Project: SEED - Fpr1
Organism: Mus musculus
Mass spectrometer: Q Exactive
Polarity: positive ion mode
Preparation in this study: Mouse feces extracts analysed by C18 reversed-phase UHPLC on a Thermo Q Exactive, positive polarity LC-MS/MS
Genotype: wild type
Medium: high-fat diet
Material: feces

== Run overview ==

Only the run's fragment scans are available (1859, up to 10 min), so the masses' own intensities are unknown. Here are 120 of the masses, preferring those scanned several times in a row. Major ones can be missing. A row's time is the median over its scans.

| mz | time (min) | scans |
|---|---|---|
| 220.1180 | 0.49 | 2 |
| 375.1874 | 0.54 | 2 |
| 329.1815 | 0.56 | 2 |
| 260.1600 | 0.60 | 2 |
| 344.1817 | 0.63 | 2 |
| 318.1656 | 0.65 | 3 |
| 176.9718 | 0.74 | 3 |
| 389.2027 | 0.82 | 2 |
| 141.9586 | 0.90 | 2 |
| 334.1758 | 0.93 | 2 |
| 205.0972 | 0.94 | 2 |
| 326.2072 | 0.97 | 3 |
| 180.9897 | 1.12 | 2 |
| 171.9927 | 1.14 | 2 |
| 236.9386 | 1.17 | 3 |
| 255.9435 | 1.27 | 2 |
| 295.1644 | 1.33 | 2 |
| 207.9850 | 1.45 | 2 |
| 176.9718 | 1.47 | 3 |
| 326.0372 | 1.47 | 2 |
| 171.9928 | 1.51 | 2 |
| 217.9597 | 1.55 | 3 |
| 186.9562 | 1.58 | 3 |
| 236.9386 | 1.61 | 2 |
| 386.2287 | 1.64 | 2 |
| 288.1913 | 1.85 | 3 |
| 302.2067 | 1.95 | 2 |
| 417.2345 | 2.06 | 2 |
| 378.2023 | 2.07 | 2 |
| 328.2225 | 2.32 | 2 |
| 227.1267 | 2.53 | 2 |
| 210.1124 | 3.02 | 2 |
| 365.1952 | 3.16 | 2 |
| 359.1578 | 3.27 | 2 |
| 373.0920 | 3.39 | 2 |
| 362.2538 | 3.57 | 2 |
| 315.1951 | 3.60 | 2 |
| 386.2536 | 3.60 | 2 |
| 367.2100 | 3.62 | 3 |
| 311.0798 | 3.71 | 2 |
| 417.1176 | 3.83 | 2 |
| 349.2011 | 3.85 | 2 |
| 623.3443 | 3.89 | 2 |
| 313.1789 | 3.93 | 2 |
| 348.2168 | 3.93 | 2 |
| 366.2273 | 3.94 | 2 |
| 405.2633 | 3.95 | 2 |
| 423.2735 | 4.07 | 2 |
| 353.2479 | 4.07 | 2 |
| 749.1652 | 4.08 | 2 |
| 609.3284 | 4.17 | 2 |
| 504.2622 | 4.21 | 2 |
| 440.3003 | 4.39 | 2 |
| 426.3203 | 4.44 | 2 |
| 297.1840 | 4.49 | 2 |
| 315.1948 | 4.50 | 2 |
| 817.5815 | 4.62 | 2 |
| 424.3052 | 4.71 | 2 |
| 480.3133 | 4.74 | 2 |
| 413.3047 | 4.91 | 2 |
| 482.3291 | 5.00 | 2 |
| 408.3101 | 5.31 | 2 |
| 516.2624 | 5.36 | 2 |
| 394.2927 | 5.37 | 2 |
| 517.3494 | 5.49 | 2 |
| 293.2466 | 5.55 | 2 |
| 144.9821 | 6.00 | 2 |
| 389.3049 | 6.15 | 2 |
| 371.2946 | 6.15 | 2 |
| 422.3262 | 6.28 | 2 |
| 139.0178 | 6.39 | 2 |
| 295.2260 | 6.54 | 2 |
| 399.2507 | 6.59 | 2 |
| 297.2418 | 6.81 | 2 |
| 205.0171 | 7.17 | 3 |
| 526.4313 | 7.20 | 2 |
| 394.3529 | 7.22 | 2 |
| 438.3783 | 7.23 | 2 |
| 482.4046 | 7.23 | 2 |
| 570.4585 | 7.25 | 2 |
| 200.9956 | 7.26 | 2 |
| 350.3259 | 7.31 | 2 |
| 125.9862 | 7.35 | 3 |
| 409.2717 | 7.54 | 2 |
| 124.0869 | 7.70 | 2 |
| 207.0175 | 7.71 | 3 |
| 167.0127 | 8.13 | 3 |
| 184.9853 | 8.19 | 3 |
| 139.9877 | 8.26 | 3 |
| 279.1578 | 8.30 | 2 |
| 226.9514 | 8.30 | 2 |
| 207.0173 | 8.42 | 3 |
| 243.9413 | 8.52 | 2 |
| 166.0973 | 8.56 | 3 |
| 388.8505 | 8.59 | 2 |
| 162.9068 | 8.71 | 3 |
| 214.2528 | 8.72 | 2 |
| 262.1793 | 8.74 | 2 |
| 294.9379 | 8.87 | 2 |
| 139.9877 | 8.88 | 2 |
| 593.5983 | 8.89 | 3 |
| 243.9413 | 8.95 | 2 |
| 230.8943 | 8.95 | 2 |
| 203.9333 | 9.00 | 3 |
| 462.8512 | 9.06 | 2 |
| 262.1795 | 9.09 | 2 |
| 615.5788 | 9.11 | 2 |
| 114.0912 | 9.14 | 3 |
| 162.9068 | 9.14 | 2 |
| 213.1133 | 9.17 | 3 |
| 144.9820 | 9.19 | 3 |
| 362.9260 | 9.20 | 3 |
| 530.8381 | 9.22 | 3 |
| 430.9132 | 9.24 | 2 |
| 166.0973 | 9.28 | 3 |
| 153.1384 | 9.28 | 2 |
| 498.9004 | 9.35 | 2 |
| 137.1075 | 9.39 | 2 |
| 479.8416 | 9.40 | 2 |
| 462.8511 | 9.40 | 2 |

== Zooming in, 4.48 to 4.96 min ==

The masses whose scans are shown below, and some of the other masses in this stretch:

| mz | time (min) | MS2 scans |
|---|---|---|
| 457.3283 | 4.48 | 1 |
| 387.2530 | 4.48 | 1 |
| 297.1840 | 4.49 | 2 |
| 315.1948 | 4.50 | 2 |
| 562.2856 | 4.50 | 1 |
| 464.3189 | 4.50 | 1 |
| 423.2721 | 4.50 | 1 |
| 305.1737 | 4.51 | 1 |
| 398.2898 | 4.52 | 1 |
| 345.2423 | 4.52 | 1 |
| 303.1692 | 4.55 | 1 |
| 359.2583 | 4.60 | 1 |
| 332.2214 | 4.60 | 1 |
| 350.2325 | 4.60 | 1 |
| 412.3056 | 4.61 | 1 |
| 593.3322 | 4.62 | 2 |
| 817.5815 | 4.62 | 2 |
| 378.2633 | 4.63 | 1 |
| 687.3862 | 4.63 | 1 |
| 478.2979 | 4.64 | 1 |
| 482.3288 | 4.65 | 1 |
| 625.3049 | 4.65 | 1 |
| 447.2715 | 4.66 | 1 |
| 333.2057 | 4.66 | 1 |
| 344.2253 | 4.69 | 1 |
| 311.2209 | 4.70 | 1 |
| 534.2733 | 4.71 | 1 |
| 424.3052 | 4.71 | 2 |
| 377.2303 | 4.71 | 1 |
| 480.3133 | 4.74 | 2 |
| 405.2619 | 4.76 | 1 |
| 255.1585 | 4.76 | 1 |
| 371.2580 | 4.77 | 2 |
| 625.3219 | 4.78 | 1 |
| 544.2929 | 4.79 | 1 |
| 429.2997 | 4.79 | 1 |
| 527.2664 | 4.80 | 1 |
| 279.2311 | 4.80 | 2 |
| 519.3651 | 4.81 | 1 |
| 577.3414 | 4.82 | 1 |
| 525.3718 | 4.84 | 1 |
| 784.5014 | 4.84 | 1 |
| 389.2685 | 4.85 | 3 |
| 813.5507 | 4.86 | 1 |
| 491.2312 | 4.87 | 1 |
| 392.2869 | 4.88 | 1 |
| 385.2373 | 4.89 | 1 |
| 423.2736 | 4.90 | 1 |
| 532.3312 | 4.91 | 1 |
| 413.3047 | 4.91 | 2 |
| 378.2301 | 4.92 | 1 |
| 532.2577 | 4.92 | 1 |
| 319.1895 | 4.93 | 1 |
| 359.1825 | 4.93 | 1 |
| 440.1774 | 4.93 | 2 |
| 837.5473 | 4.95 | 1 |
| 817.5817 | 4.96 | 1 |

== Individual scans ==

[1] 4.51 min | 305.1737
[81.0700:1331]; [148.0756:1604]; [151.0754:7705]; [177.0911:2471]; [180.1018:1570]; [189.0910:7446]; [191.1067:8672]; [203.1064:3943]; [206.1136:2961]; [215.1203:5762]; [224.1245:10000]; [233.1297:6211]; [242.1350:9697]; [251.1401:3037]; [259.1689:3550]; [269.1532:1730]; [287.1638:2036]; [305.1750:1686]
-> Ion formula probably C18H25O4+.

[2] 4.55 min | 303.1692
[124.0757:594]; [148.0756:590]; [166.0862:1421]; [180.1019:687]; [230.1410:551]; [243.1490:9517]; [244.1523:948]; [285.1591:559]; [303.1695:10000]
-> [M+H]+ of C17H22N2O3; a weak lead is CCC1=C(C)C(=O)NC1=Cc1[nH]c(C)c(CCC(=O)O)c1C or something close to it. (p = 0.52). Class: Tetrapyrroles and derivatives.
Chance of each structure for C17H22N2O3 [M+H]+: CCC1=C(C)C(=O)NC1=Cc1[nH]c(C)c(CCC(=O)O)c1C (0.29); CCC1=C(CC)C(=Cc2[nH]cc(CCC(=O)O)c2C)NC1=O (0.05); CCC1=C(C)C(=O)NC1=Cc1cc(C)c(CCCC(=O)O)[nH]1 (0.04); not listed (0.62)
Peaks: 303.1695: C17H23N2O3+ precursor; 285.1591: C17H21N2O2+ loss of H2O; 243.1490: C15H19N2O+ loss of C2H4O2; 180.1019: C10H14NO2+; 166.0862: C9H12NO2+; 148.0756: C9H10NO+; 124.0757: C7H10NO+

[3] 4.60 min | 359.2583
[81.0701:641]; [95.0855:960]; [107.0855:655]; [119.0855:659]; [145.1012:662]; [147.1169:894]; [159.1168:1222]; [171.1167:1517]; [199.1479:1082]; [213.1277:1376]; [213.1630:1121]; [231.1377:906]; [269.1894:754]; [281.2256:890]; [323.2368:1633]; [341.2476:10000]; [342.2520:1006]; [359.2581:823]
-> Ion formula C23H35O3+; adduct and structure open. (p = 1.00).
Peaks: 359.2581: C23H35O3+ precursor; 341.2476: C23H33O2+ loss of H2O; 323.2368: C23H31O+ loss of 2 H2O; 281.2256: C21H29+ loss of C2H6O3; 269.1894: C19H25O+ loss of C4H10O2; 231.1377: C15H19O2+; 213.1630: C16H21+; 213.1277: C15H17O+; 199.1479: C15H19+; 171.1167: C13H15+; 159.1168: C12H15+; 147.1169: C11H15+; 145.1012: C11H13+; 119.0855: C9H11+; 107.0855: C8H11+; 95.0855: C7H11+; 81.0701: C6H9+

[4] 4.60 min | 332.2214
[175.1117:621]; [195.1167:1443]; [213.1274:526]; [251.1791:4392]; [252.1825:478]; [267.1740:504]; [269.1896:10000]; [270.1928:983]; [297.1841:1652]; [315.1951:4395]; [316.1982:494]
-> Ion C20H30NO3+, likely [M+NH4]+ of C20H26O3; structure open. (p = 0.93).
Peaks: 315.1951: C20H27O3+ loss of NH3; 297.1841: C20H25O2+ loss of H2O + NH3; 269.1896: C19H25O+ loss of CH5NO2; 267.1740: C19H23O+; 251.1791: C19H23+; 213.1274: C15H17O+; 175.1117: C12H15O+

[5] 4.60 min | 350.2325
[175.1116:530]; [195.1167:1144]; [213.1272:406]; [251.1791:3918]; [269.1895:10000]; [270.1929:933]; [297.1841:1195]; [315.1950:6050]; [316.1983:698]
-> [M+NH4]+ of C20H28O4; a weak lead is CC(C)(O)c1ccc2c(c1)C(O)CC1C(C)(C(=O)O)CCCC21C or something close to it. (p = 0.65).
Chance of each structure for C20H28O4 [M+NH4]+: CC(C)(O)c1ccc2c(c1)C(O)CC1C(C)(C(=O)O)CCCC21C (0.28); CC(CO)c1ccc2c(c1)C(O)CC1C(C)(C(=O)O)CCCC21C (0.12); 1beta,7beta-Dihydroxydehydroabietic acid, CC(C)c1ccc2c(c1)C(O)CC1C(C)(C(=O)O)CCC(O)C21C (0.05); CC(C)(O)c1ccc2c(c1)CCC1C(C)(C(=O)O)CCC(O)C21C (0.03); CC(O)(CO)c1ccc2c(c1)CCC1C(C)(C(=O)O)CCCC21C (0.03); not listed (0.49)
Peaks: 315.1950: C20H27O3+ loss of H2O + NH3; 297.1841: C20H25O2+ loss of 2 H2O + NH3; 269.1895: C19H25O+; 251.1791: C19H23+; 175.1116: C12H15O+

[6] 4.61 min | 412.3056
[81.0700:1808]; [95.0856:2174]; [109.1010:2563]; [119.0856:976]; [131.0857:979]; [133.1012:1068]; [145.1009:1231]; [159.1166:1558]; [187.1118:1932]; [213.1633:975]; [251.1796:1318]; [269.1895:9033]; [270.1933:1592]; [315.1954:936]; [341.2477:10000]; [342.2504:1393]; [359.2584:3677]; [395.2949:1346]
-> Likely Norcholic acid, CC(CC(=O)O)C1CCC2C3C(O)CC4CC(O)CCC4(C)C3CC(O)C12C or a close isomer (C23H38O5, [M+NH4]+). A better scan would help confirm this. (p = 0.83).
Chance of each structure for C23H38O5 [M+NH4]+: Norcholic acid, CC(CC(=O)O)C1CCC2C3C(O)CC4CC(O)CCC4(C)C3CC(O)C12C (0.48); CC(CCC(=O)O)C1CCC2C1C(O)CC1C2C(O)CC2CC(O)CCC21C (0.07); CC(CCC(=O)O)C1CCC2C3C(O)CC4CC(O)CCC4C3CC(O)C12C (0.05); Noravicholic acid, CC(CC(=O)O)C1C(O)CC2C3C(O)CC4CC(O)CCC4(C)C3CCC21C (0.04); CC(CCC(=O)O)C1C(O)CC2C1CCC1C2C(O)CC2CC(O)CCC21C (0.04); not listed (0.32)
Peaks: 359.2584: C23H35O3+ loss of 2 H2O + NH3; 341.2477: C23H33O2+; 213.1633: C16H21+; 187.1118: C13H15O+; 159.1166: C12H15+; 145.1009: C11H13+; 133.1012: C10H13+; 131.0857: C10H11+; 119.0856: C9H11+; 109.1010: C8H13+; 95.0856: C7H11+; 81.0700: C6H9+

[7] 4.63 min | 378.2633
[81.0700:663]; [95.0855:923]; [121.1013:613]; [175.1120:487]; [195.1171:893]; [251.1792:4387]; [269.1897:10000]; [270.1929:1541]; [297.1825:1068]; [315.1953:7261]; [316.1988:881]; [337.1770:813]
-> Ion formula C22H36NO4+; adduct and structure open. (p = 0.99).
Peaks: 315.1953: C20H27O3+; 269.1897: C19H25O+; 251.1792: C19H23+; 195.1171: C15H15+; 175.1120: C12H15O+; 121.1013: C9H13+; 95.0855: C7H11+; 81.0700: C6H9+

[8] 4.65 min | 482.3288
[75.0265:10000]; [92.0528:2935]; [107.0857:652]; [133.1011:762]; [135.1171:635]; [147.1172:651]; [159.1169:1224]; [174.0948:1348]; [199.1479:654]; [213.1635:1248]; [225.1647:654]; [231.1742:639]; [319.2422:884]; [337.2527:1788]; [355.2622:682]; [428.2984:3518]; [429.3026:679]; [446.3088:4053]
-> Ion C27H48NO4S+, likely [M+H]+ of C27H47NO4S; structure open. (p = 0.96). Class: Steroids and steroid derivatives.
Chance of each structure for C27H47NO4S [M+H]+: CSCCNC(=O)CCC(C)C1CCC2C3C(O)CC4CC(O)CCC4(C)C3CC(O)C12C (0.45); CSCCNC(=O)CCC(C)C1CCC2C3C(O)C(O)C4CC(O)CCC4(C)C3CCC12C (0.14); CSCCNC(=O)CCC(C)C1C(O)CC2C3C(O)CC4CC(O)CCC4(C)C3CCC21C (in silico) (0.03); not listed (0.38)
Peaks: 446.3088: C27H44NO2S+ loss of 2 H2O; 428.2984: C27H42NOS+ loss of 3 H2O; 355.2622: C24H35O2+; 337.2527: C24H33O+; 319.2422: C24H31+; 231.1742: C16H23O+; 225.1647: C17H21+; 213.1635: C16H21+; 199.1479: C15H19+; 174.0948: C8H16NOS+; 159.1169: C12H15+; 147.1172: C11H15+; 135.1171: C10H15+; 133.1011: C10H13+; 107.0857: C8H11+; 92.0528: C3H10NS+; 75.0265: C3H7S+

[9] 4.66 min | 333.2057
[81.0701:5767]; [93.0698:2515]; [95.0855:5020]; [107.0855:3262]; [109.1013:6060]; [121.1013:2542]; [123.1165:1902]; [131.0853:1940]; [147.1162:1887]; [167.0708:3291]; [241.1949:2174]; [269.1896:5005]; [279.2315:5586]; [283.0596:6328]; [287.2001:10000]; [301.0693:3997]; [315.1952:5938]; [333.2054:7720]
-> Ion C20H29O4+, likely [M+H]+ of C20H28O4; structure open. (p = 0.91).
Chance of each structure for C20H28O4 [M+H]+: C=C1C(=O)C23CCC4C(C)(C(=O)O)CCCC4(C)C2CCC1(O)C3 (0.06); CC(C)(O)c1ccc2c(c1)C(O)CC1C(C)(C(=O)O)CCCC21C (0.06); 9-Hydroxy-15-oxokaur-16-en-19-oic acid, C=C1C(=O)C23CCC4C(C)(C(=O)O)CCCC4(C)C2(O)CCC1C3 (0.06); C=C1C(=O)C23CCC4C(C)(C(=O)O)CCCC4(C)C2C(O)CC1C3 (0.04); CC1(C(=O)O)CCCC2(C)C3CCC4(O)CC3(C=C4C=O)CCC12 (0.03); not listed (0.75)
Peaks: 333.2054: C20H29O4+ precursor; 315.1952: C20H27O3+ loss of H2O; 287.2001: C19H27O2+ loss of CH2O2; 269.1896: C19H25O+ loss of CH2O2 + H2O; 241.1949: C18H25+ loss of C2H4O4; 167.0708: C9H11O3+; 147.1162: C11H15+; 131.0853: C10H11+; 123.1165: C9H15+; 121.1013: C9H13+; 109.1013: C8H13+; 107.0855: C8H11+; 95.0855: C7H11+; 93.0698: C7H9+; 81.0701: C6H9+

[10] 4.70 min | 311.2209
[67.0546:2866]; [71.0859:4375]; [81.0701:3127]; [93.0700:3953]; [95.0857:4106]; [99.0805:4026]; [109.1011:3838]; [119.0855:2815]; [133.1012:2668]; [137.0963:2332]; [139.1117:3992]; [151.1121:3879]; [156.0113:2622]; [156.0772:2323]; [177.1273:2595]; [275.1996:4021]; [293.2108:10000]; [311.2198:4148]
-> Ion formula C18H31O4+; adduct and structure open. (p = 1.00).
Peaks: 311.2198: C18H31O4+ precursor; 293.2108: C18H29O3+ loss of H2O; 275.1996: C18H27O2+ loss of 2 H2O; 177.1273: C12H17O+; 151.1121: C10H15O+; 139.1117: C9H15O+; 137.0963: C9H13O+; 133.1012: C10H13+; 119.0855: C9H11+; 109.1011: C8H13+; 99.0805: C6H11O+; 95.0857: C7H11+; 93.0700: C7H9+; 81.0701: C6H9+; 71.0859: C5H11+; 67.0546: C5H7+

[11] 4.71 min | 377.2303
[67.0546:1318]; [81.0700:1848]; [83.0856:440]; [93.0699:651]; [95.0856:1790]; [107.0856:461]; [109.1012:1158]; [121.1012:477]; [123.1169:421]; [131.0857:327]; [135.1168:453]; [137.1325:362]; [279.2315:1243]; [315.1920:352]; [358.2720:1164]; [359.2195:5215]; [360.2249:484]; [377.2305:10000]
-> Ion C20H34NaO5+, likely [M+Na]+ of C20H34O5; structure open. (p = 0.96).
Peaks: 377.2305: C20H34NaO5+ precursor; 359.2195: C20H32NaO4+ loss of H2O; 315.1920: C18H28NaO3+ loss of C2H6O2; 279.2315: C18H31O2+ loss of C2H3NaO3; 137.1325: C10H17+; 135.1168: C10H15+; 131.0857: C10H11+; 123.1169: C9H15+; 121.1012: C9H13+; 109.1012: C8H13+; 107.0856: C8H11+; 95.0856: C7H11+; 93.0699: C7H9+; 83.0856: C6H11+; 81.0700: C6H9+; 67.0546: C5H7+

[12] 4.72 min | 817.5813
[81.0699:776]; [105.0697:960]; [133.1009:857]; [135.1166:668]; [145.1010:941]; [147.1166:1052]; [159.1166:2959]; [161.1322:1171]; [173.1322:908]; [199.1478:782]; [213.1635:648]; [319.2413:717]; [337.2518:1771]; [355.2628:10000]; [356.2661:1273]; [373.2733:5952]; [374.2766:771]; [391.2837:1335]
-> Ion formula C48H81O10+; adduct and structure open. (p = 1.00). Class: Steroids and steroid derivatives.
Peaks: 391.2837: C24H39O4+; 373.2733: C24H37O3+; 355.2628: C24H35O2+; 337.2518: C24H33O+; 319.2413: C24H31+; 213.1635: C16H21+; 199.1478: C15H19+; 173.1322: C13H17+; 161.1322: C12H17+; 159.1166: C12H15+; 147.1166: C11H15+; 145.1010: C11H13+; 135.1166: C10H15+; 133.1009: C10H13+; 105.0697: C8H9+; 81.0699: C6H9+

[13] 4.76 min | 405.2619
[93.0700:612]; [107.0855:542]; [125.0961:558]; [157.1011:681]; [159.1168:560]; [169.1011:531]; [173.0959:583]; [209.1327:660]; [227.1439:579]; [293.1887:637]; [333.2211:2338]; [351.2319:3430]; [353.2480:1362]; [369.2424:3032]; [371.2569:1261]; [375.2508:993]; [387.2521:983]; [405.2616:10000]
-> Ion C24H37O5+, likely [M+H]+ of C24H36O5; structure open. (p = 0.81). Class: Steroids and steroid derivatives.
Chance of each structure for C24H36O5 [M+H]+: 7beta-hydroxy-3,12-dioxo-5beta-cholan-24-oate, CC(CCC(=O)O)C1CCC2C3C(O)CC4CC(=O)CCC4(C)C3CC(=O)C12C (0.12); 3alpha,12alpha-Dihydroxy-6-oxo-5beta-chol-7-en-24-oic Acid, CC(CCC(=O)O)C1CCC2C3=CC(=O)C4CC(O)CCC4(C)C3CC(O)C21C (0.04); not listed (0.84)
Peaks: 405.2616: C24H37O5+ precursor; 387.2521: C24H35O4+ loss of H2O; 369.2424: C24H33O3+ loss of 2 H2O; 351.2319: C24H31O2+ loss of 3 H2O; 333.2211: C24H29O+; 293.1887: C21H25O+; 227.1439: C16H19O+; 209.1327: C16H17+; 173.0959: C12H13O+; 169.1011: C13H13+; 159.1168: C12H15+; 157.1011: C12H13+; 125.0961: C8H13O+; 107.0855: C8H11+; 93.0700: C7H9+

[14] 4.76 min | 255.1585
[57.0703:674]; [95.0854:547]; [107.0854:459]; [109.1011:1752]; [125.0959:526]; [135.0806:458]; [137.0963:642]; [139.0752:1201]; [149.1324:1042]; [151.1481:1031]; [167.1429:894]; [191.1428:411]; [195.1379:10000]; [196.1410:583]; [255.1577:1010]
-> Ion formula C14H23O4+; adduct and structure open. (p = 0.99).
Peaks: 255.1577: C14H23O4+ precursor; 195.1379: C12H19O2+ loss of C2H4O2; 191.1428: C13H19O+ loss of CH2O2 + H2O; 167.1429: C11H19O+ loss of C3H4O3; 151.1481: C11H19+; 149.1324: C11H17+; 139.0752: C8H11O2+; 137.0963: C9H13O+; 135.0806: C9H11O+; 125.0959: C8H13O+; 109.1011: C8H13+; 107.0854: C8H11+; 95.0854: C7H11+; 57.0703: C4H9+

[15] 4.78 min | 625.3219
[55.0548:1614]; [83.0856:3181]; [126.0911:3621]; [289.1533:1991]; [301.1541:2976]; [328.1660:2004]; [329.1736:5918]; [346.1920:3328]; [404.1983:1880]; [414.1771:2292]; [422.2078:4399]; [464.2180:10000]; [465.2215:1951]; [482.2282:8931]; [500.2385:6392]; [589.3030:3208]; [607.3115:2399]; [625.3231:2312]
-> Ion C33H45N4O8+, likely [M+H]+ of C33H44N4O8; structure open. (p = 0.98).
Peaks: 625.3231: C33H45N4O8+ precursor; 607.3115: C33H43N4O7+ loss of H2O; 589.3030: C33H41N4O6+ loss of 2 H2O; 500.2385: C26H34N3O7+; 482.2282: C26H32N3O6+; 464.2180: C26H30N3O5+; 422.2078: C24H28N3O4+; 414.1771: C22H26N2O6+•; 346.1920: C22H24N3O+; 329.1736: C20H25O4+; 328.1660: C18H22N3O3+; 301.1541: C17H21N2O3+; 289.1533: C16H21N2O3+; 126.0911: C7H12NO+; 83.0856: C6H11+; 55.0548: C4H7+

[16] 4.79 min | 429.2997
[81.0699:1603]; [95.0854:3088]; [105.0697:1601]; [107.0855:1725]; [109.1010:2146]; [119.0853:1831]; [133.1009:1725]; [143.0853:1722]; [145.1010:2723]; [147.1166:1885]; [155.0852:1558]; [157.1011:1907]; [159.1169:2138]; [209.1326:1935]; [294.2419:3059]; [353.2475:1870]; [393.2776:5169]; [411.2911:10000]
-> Ion formula C27H41O4+; adduct and structure open. (p = 0.99).
Peaks: 411.2911: C27H39O3+ loss of H2O; 393.2776: C27H37O2+ loss of 2 H2O; 353.2475: C24H33O2+ loss of C3H8O2; 209.1326: C16H17+; 159.1169: C12H15+; 157.1011: C12H13+; 155.0852: C12H11+; 147.1166: C11H15+; 145.1010: C11H13+; 143.0853: C11H11+; 133.1009: C10H13+; 119.0853: C9H11+; 109.1010: C8H13+; 107.0855: C8H11+; 105.0697: C8H9+; 95.0854: C7H11+; 81.0699: C6H9+

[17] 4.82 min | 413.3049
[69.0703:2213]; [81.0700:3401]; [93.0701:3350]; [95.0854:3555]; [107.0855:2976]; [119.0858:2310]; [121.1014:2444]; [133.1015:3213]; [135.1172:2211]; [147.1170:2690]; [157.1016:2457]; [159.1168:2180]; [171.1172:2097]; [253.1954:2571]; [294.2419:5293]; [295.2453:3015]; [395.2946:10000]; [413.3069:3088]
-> Ion formula C27H41O3+; adduct and structure open. (p = 1.00).
Chance of each structure: Calcipotriol, C=C1C(=CC=C2CCCC3(C)C2CCC3C(C)C=CC(O)C2CC2)CC(O)CC1O as [M+H]+ (0.06); CC(CCC(O)C(C)C(=O)O)C1CCC2C3C(O)C=C4CC(O)CCC4(C)C3CCC12C as [M+H-2H2O]+ (0.05); CC(CCCC(C)(O)C(=O)O)C1CCC2C3C(O)C=C4CC(O)CCC4(C)C3CCC12C as [M+H-2H2O]+ (0.04); CC(CCC(O)(O)C(C)C(=O)O)C1CCC2C3CC=C4CC(O)CCC4(C)C3CCC12C as [M+H-2H2O]+ (0.03); not listed (0.82)
Peaks: 413.3069: C27H41O3+ precursor; 395.2946: C27H39O2+ loss of H2O; 253.1954: C19H25+; 171.1172: C13H15+; 159.1168: C12H15+; 157.1016: C12H13+; 147.1170: C11H15+; 135.1172: C10H15+; 133.1015: C10H13+; 121.1014: C9H13+; 119.0858: C9H11+; 107.0855: C8H11+; 95.0854: C7H11+; 93.0701: C7H9+; 81.0700: C6H9+; 69.0703: C5H9+

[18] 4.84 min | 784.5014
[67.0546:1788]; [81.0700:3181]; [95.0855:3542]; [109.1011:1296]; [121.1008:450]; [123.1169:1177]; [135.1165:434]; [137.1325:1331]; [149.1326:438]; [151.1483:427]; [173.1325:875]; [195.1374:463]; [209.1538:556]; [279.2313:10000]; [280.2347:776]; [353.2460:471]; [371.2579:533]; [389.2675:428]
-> Fragments with one fitting formula: 173.1325 C13H17+, 137.1325 C10H17+, 123.1169 C9H15+, 109.1011 C8H13+, 95.0855 C7H11+, 81.0700 C6H9+, 67.0546 C5H7+.

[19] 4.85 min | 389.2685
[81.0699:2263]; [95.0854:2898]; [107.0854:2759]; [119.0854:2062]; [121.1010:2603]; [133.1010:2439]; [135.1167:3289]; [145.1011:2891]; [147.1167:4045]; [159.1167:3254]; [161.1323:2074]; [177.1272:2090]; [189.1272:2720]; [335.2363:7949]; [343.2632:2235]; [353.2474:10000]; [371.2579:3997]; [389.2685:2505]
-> Ion formula C24H37O4+; adduct and structure open. (p = 1.00). Class: Steroids and steroid derivatives.
Peaks: 389.2685: C24H37O4+ precursor; 371.2579: C24H35O3+ loss of H2O; 353.2474: C24H33O2+ loss of 2 H2O; 343.2632: C23H35O2+ loss of CH2O2; 335.2363: C24H31O+ loss of 3 H2O; 189.1272: C13H17O+; 177.1272: C12H17O+; 161.1323: C12H17+; 159.1167: C12H15+; 147.1167: C11H15+; 145.1011: C11H13+; 135.1167: C10H15+; 133.1010: C10H13+; 121.1010: C9H13+; 119.0854: C9H11+; 107.0854: C8H11+; 95.0854: C7H11+; 81.0699: C6H9+

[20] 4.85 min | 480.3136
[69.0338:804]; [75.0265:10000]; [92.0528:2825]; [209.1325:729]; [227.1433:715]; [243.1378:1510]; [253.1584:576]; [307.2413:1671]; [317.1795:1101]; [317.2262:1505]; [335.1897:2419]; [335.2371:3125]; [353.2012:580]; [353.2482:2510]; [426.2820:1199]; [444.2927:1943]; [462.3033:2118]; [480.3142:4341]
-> Ion formula C27H46NO4S+; adduct and structure open. (p = 0.99).
Peaks: 480.3142: C27H46NO4S+ precursor; 462.3033: C27H44NO3S+ loss of H2O; 444.2927: C27H42NO2S+ loss of 2 H2O; 426.2820: C27H40NOS+ loss of 3 H2O; 353.2482: C24H33O2+; 335.2371: C24H31O+; 335.1897: C19H29NO2S+•; 317.2262: C24H29+; 317.1795: C16H29O4S+; 253.1584: C18H21O+; 243.1378: C16H19O2+; 227.1433: C16H19O+; 209.1325: C16H17+; 92.0528: C3H10NS+; 75.0265: C3H7S+; 69.0338: C4H5O+

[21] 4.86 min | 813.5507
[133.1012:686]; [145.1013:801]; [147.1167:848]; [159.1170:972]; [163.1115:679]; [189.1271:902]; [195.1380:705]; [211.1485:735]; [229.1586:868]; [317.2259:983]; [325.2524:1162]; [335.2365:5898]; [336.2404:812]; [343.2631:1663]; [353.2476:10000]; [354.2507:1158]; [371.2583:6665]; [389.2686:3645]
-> Ion formula C48H77O10+; adduct and structure open. (p = 0.92). Class: Steroids and steroid derivatives.
Peaks: 389.2686: C24H37O4+; 371.2583: C24H35O3+; 353.2476: C24H33O2+; 343.2631: C23H35O2+; 335.2365: C24H31O+; 325.2524: C23H33O+; 317.2259: C24H29+; 229.1586: C16H21O+; 211.1485: C16H19+; 195.1380: C12H19O2+; 189.1271: C13H17O+; 163.1115: C11H15O+; 159.1170: C12H15+; 147.1167: C11H15+; 145.1013: C11H13+; 133.1012: C10H13+

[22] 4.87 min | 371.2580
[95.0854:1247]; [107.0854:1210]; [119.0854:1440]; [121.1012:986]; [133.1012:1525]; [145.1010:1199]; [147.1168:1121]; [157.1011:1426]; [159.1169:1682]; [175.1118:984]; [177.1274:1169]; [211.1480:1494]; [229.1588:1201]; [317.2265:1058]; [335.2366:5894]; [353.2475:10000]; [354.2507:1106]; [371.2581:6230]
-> Ion formula C24H35O3+; adduct and structure open. May be an in-source fragment. (p = 1.00).
Peaks: 371.2581: C24H35O3+ precursor; 353.2475: C24H33O2+ loss of H2O; 335.2366: C24H31O+ loss of 2 H2O; 317.2265: C24H29+ loss of 3 H2O; 229.1588: C16H21O+; 211.1480: C16H19+; 177.1274: C12H17O+; 175.1118: C12H15O+; 159.1169: C12H15+; 157.1011: C12H13+; 147.1168: C11H15+; 145.1010: C11H13+; 133.1012: C10H13+; 121.1012: C9H13+; 119.0854: C9H11+; 107.0854: C8H11+; 95.0854: C7H11+

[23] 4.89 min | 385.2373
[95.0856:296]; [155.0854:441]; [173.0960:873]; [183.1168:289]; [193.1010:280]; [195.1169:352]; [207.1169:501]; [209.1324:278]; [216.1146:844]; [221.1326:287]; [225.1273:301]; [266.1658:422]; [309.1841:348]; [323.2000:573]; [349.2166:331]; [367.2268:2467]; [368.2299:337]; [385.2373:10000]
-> Ion formula C24H33O4+; adduct and structure open. (p = 0.97).
Peaks: 385.2373: C24H33O4+ precursor; 367.2268: C24H31O3+ loss of H2O; 349.2166: C24H29O2+ loss of 2 H2O; 323.2000: C22H27O2+ loss of C2H6O2; 309.1841: C21H25O2+ loss of C3H8O2; 266.1658: C19H22O+•; 225.1273: C16H17O+; 221.1326: C17H17+; 216.1146: C14H16O2+•; 209.1324: C16H17+; 207.1169: C16H15+; 195.1169: C15H15+; 193.1010: C15H13+; 183.1168: C14H15+; 173.0960: C12H13O+; 155.0854: C12H11+; 95.0856: C7H11+

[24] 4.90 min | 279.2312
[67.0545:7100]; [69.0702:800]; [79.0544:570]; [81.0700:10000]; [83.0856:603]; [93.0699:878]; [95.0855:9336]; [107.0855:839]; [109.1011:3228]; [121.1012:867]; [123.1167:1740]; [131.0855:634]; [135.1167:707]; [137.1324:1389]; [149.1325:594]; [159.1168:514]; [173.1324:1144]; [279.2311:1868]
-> Ion formula C18H31O2+; adduct and structure open. (p = 1.00). Class: Fatty Acyls.
Peaks: 279.2311: C18H31O2+ precursor; 149.1325: C11H17+; 137.1324: C10H17+; 135.1167: C10H15+; 131.0855: C10H11+; 123.1167: C9H15+; 121.1012: C9H13+; 109.1011: C8H13+; 107.0855: C8H11+; 95.0855: C7H11+; 93.0699: C7H9+; 83.0856: C6H11+; 81.0700: C6H9+; 79.0544: C6H7+; 69.0702: C5H9+; 67.0545: C5H7+

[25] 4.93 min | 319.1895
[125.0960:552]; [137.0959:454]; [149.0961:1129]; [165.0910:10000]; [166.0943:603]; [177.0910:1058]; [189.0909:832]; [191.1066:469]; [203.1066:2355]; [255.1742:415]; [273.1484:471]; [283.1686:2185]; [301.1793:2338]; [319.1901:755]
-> Ion formula C19H27O4+; adduct and structure open. (p = 1.00).
Peaks: 319.1901: C19H27O4+ precursor; 301.1793: C19H25O3+ loss of H2O; 283.1686: C19H23O2+ loss of 2 H2O; 273.1484: C17H21O3+ loss of C2H6O; 255.1742: C18H23O+ loss of CH2O2 + H2O; 203.1066: C13H15O2+; 191.1066: C12H15O2+; 189.0909: C12H13O2+; 177.0910: C11H13O2+; 165.0910: C10H13O2+; 149.0961: C10H13O+; 137.0959: C9H13O+; 125.0960: C8H13O+

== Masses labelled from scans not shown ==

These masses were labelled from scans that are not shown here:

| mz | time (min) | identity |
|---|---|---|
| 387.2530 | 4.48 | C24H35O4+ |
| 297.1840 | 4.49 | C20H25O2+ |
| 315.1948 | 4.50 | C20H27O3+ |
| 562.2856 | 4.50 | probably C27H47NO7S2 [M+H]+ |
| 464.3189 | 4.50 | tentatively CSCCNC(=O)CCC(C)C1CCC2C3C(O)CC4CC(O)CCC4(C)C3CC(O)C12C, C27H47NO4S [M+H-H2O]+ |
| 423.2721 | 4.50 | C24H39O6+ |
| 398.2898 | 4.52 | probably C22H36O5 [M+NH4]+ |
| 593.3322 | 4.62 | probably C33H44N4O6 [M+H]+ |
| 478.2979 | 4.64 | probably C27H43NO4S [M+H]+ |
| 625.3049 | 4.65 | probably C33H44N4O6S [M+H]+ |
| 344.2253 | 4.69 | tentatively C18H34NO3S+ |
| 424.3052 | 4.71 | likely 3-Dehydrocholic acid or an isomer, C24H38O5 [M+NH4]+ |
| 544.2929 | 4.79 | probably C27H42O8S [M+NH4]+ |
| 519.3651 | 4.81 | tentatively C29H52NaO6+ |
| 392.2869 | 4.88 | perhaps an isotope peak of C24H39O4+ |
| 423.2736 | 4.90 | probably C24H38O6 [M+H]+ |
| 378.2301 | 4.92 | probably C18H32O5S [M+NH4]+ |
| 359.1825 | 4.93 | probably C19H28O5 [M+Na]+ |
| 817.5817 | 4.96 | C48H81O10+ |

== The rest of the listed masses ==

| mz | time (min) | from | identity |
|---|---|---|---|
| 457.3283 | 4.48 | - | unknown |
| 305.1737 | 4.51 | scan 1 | tentatively C18H25O4+ |
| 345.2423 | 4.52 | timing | probably [M+H-2H2O]+ of the molecule that gives 398.2898 (C22H36O5) |
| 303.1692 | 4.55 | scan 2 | tentatively CCC1=C(C)C(=O)NC1=Cc1[nH]c(C)c(CCC(=O)O)c1C or an isomer, C17H22N2O3 [M+H]+ |
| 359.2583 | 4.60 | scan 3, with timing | probably [M+H-2H2O]+ of the molecule that gives 412.3056 (likely Norcholic acid or an isomer) |
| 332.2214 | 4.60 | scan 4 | probably C20H26O3 [M+NH4]+ |
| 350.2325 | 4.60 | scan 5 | tentatively CC(C)(O)c1ccc2c(c1)C(O)CC1C(C)(C(=O)O)CCCC21C or an isomer, C20H28O4 [M+NH4]+ |
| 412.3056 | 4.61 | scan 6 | likely Norcholic acid or an isomer, C23H38O5 [M+NH4]+ |
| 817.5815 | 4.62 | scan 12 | C48H81O10+ |
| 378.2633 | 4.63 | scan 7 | C22H36NO4+ |
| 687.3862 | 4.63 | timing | probably [2M+Na]+ of the molecule that gives 350.2325 (C20H28O4) |
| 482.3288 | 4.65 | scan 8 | probably C27H47NO4S [M+H]+ |
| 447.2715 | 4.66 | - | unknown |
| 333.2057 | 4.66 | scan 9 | probably C20H28O4 [M+H]+ |
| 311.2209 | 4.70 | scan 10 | C18H31O4+ |
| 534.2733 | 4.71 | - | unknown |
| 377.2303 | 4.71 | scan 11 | probably C20H34O5 [M+Na]+ |
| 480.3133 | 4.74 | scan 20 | C27H46NO4S+ |
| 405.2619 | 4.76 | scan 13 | probably C24H36O5 [M+H]+ |
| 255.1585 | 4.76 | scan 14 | C14H23O4+ |
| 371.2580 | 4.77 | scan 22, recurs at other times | C24H35O3+ (perhaps background, or a peak's tail) |
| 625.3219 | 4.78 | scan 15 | probably C33H44N4O8 [M+H]+ |
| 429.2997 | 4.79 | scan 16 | C27H41O4+ |
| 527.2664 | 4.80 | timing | probably [M+H]+ of the molecule that gives 544.2929 (C27H42O8S) |
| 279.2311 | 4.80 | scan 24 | C18H31O2+ |
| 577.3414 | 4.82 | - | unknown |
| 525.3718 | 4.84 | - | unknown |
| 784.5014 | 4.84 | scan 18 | unknown |
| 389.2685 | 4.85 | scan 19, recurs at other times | C24H37O4+ (perhaps background, or a peak's tail) |
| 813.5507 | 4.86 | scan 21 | C48H77O10+ |
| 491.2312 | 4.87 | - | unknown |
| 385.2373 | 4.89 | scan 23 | C24H33O4+ |
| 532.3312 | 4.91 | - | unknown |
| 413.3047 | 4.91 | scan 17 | C27H41O3+ |
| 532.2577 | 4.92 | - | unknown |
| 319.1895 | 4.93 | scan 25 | C19H27O4+ |
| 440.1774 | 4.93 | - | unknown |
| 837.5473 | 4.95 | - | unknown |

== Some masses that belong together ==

- At 4.52 min, 2 masses probably come from one molecule, C22H36O5: 398.2898 [M+NH4]+ and 345.2423 [M+H-2H2O]+.
- At 4.60 min, 2 masses probably come from one molecule, tentatively CC(C)(O)c1ccc2c(c1)C(O)CC1C(C)(C(=O)O)CCCC21C or an isomer (C20H28O4): 350.2325 [M+NH4]+ and 687.3862 [2M+Na]+.
- At 4.61 min, 2 masses probably come from one molecule, likely Norcholic acid or an isomer (C23H38O5): 412.3056 [M+NH4]+ and 359.2583 [M+H-2H2O]+.
- At 4.79 min, 2 masses probably come from one molecule, C27H42O8S: 544.2929 [M+NH4]+ and 527.2664 [M+H]+.